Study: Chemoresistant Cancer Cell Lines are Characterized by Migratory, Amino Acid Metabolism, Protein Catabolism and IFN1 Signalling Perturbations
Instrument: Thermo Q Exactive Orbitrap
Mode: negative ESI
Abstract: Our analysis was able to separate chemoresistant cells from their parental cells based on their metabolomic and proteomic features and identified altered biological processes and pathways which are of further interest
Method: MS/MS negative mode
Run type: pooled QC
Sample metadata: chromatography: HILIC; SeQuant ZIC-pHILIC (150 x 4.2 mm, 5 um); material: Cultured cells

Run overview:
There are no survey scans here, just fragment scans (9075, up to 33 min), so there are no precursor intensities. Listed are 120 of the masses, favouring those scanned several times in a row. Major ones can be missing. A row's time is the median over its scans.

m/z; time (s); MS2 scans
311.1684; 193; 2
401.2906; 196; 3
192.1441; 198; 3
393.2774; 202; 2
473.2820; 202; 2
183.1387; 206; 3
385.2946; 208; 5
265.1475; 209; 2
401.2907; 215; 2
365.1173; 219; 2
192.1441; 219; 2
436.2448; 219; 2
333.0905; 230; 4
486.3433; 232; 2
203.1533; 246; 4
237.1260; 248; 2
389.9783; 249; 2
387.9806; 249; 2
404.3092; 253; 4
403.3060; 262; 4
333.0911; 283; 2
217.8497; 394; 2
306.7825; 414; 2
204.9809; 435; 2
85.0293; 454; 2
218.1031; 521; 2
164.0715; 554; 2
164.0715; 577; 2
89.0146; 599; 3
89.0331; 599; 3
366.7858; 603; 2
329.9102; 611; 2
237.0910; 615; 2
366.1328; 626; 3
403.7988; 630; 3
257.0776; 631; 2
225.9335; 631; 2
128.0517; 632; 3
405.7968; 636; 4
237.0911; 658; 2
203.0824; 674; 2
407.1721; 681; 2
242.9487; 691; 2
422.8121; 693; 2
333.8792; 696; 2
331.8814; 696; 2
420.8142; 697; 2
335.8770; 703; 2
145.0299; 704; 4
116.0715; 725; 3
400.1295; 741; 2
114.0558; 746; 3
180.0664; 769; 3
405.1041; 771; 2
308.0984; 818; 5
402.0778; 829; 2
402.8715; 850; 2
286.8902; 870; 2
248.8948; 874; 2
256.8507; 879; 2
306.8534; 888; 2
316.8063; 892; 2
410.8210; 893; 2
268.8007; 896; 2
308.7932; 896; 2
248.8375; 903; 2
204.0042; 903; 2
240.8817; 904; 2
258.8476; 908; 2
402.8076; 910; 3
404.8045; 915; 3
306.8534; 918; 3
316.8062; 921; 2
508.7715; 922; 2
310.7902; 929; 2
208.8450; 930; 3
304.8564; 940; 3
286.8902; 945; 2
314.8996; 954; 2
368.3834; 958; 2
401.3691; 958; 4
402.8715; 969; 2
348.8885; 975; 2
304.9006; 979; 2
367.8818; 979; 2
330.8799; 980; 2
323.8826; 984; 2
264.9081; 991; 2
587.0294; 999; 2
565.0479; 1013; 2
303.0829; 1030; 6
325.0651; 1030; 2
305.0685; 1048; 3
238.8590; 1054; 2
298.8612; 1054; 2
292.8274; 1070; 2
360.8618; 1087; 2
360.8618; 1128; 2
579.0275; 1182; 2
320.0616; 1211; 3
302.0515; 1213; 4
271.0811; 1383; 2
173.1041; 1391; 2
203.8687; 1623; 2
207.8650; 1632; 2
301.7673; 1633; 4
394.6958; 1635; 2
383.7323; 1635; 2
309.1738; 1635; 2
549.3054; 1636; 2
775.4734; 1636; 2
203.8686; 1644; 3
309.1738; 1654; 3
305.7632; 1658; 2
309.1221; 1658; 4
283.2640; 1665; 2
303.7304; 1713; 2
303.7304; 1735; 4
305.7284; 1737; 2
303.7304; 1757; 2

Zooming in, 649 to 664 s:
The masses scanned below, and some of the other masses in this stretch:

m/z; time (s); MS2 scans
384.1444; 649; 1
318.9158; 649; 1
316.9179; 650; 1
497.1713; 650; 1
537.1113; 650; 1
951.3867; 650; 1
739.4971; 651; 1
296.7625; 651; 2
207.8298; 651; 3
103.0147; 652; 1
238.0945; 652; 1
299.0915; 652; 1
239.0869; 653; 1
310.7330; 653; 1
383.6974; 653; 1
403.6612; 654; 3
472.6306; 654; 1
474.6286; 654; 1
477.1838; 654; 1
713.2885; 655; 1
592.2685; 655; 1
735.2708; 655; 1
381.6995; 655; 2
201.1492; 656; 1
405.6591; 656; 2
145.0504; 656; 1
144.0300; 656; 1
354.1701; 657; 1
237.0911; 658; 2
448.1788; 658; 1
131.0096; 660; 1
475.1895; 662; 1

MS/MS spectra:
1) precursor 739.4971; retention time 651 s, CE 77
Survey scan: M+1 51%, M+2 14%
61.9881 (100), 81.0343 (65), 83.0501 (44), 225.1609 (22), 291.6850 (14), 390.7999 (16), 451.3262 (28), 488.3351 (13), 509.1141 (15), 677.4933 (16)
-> No confident formula. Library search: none.

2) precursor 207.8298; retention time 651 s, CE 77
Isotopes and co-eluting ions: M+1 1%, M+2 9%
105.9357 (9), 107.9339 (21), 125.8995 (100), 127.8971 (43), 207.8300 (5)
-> Reads as inorganic or metal-containing ion. Confidence 0.80.

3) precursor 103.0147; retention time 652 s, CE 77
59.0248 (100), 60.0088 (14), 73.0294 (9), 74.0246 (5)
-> Likely formula C2H4N2O3 ([M-H]-, ion C2H3N2O3-). Confidence 0.95.
Possible structures for C2H4N2O3 [M-H]- (probability): Allophanic acid, NC(=O)NC(=O)O 0.27; 2-amino-2-hydroxyiminoacetic acid, NC(=NO)C(=O)O 0.04; 2-hydrazinyl-2-oxoacetic acid, NNC(=O)C(=O)O 0.03; other 0.66
Peaks: 60.0088 CH2NO2- (HNCO lost)

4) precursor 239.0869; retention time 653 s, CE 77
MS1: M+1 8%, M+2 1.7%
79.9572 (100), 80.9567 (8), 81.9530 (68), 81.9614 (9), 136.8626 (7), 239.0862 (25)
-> Reads as inorganic or metal-containing ion. Confidence 0.80.

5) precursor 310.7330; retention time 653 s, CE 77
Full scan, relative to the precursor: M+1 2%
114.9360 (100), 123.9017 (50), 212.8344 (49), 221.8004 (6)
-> Reads as inorganic or metal-containing ion. Confidence 0.80.

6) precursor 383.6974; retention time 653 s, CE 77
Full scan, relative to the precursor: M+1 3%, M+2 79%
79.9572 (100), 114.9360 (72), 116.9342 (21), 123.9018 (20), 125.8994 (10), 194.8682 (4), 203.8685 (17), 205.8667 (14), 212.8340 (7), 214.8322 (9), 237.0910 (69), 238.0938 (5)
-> Reads as inorganic or metal-containing ion. Confidence 0.65.

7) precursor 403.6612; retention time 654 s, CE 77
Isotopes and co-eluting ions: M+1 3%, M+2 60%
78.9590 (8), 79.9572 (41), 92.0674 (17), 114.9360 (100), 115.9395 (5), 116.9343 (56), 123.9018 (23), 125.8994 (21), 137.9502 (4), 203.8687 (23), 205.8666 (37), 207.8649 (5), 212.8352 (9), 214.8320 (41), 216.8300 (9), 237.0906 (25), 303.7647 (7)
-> Reads as inorganic or metal-containing ion. Confidence 0.80.

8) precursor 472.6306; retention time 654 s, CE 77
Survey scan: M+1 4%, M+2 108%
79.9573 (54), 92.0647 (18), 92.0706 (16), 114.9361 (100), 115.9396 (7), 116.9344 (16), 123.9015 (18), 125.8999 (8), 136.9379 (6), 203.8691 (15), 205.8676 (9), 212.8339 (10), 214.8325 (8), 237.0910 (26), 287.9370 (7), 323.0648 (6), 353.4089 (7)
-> Reads as inorganic or metal-containing ion. Confidence 0.80.

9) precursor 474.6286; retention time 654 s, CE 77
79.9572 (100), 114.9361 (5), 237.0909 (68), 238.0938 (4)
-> Reads as inorganic or metal-containing ion. Confidence 0.80. The spectrum may be mixed.

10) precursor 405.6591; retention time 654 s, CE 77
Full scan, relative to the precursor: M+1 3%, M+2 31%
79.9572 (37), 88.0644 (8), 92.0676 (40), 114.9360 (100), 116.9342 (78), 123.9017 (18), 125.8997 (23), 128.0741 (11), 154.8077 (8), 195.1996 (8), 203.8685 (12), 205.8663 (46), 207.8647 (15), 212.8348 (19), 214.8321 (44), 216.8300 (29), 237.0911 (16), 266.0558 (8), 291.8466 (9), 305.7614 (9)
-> Reads as inorganic or metal-containing ion. Confidence 0.80.

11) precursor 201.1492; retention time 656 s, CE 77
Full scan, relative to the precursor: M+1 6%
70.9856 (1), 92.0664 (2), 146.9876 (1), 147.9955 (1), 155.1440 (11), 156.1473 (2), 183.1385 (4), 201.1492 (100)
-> The ion is C11H21O3-. Confidence 1.00.
Peaks: 155.1440 C10H19O- (CH2O2 lost); 183.1385 C11H19O2- (H2O lost); 201.1492 C11H21O3- precursor

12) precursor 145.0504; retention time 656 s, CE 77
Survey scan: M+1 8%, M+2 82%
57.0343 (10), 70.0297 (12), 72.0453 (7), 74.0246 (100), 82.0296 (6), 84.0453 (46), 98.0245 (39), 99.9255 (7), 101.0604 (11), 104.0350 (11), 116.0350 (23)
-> The ion is C6H9O4-. Much of the strong signal is not assigned to this ion.

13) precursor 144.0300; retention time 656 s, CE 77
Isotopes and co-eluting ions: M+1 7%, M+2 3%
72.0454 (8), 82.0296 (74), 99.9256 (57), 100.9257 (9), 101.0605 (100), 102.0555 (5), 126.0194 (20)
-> Ion formula probably C5H6NO4-. Much of the strong signal is not assigned to this ion.

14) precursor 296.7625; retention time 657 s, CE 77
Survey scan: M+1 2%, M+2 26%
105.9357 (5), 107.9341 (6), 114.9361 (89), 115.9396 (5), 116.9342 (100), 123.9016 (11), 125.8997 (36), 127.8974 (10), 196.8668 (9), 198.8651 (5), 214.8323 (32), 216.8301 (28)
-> Reads as inorganic or metal-containing ion. Confidence 0.80.

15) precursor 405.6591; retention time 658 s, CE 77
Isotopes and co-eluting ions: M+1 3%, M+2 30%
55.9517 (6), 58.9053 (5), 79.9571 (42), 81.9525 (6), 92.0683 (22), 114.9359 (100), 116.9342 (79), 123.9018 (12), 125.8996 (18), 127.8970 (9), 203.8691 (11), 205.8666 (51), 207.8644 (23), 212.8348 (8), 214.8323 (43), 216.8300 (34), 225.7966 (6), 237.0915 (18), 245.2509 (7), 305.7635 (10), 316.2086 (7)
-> Reads as inorganic or metal-containing ion. Confidence 0.80.

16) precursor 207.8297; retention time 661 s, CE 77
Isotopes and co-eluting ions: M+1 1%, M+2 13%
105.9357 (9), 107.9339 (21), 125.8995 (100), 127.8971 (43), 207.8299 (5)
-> Reads as inorganic or metal-containing ion. Confidence 0.80.

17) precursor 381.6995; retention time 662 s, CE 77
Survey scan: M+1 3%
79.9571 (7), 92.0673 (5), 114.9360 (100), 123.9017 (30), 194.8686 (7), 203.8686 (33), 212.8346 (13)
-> Reads as inorganic or metal-containing ion. Confidence 0.80.

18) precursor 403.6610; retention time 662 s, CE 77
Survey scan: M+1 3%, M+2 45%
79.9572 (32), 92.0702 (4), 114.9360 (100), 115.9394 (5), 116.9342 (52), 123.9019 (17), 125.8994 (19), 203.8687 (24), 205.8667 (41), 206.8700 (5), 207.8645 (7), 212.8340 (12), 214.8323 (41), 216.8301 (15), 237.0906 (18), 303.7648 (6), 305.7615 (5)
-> Reads as inorganic or metal-containing ion. Confidence 0.80.

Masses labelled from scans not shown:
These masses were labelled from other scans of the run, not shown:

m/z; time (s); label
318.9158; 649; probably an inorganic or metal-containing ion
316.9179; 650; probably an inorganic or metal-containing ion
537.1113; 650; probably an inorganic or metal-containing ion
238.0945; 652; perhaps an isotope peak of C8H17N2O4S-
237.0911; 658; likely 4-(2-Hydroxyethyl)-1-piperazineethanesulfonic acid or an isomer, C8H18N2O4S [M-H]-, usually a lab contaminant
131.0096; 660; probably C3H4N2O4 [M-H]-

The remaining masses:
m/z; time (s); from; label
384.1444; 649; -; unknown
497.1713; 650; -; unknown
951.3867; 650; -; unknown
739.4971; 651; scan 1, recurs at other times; unknown (perhaps background, or a peak's tail)
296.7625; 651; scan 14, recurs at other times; probably an inorganic or metal-containing ion (perhaps background, or a peak's tail)
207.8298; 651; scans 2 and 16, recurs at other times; probably an inorganic or metal-containing ion (perhaps background, or a peak's tail)
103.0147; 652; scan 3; probably C2H4N2O3 [M-H]-
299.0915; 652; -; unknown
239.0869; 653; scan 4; probably an inorganic or metal-containing ion
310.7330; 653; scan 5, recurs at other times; probably an inorganic or metal-containing ion (perhaps background, or a peak's tail)
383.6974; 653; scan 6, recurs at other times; probably an inorganic or metal-containing ion (perhaps background, or a peak's tail)
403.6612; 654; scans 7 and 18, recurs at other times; probably an inorganic or metal-containing ion (perhaps background, or a peak's tail)
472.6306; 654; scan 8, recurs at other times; probably an inorganic or metal-containing ion (perhaps background, or a peak's tail)
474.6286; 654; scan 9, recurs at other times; probably an inorganic or metal-containing ion (perhaps background, or a peak's tail)
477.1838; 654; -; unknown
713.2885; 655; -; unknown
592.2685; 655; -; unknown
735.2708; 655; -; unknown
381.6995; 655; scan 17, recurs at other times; probably an inorganic or metal-containing ion (perhaps background, or a peak's tail)
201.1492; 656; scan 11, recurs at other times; C11H21O3- (perhaps background, or a peak's tail)
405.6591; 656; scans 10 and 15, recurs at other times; probably an inorganic or metal-containing ion (perhaps background, or a peak's tail)
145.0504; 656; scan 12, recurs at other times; probably C6H9O4- (the spectrum may be mixed) (perhaps background, or a peak's tail)
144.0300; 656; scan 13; tentatively C5H6NO4- (the spectrum may be mixed)
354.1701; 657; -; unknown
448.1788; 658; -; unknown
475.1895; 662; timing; probably [2M-H]- of the molecule that gives 237.0911 (C8H18N2O4S), usually a lab contaminant

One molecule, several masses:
- At 658 s, 2 masses probably come from one molecule, likely 4-(2-Hydroxyethyl)-1-piperazineethanesulfonic acid or an isomer (C8H18N2O4S), usually a lab contaminant: 237.0911 [M-H]- and 475.1895 [2M-H]-.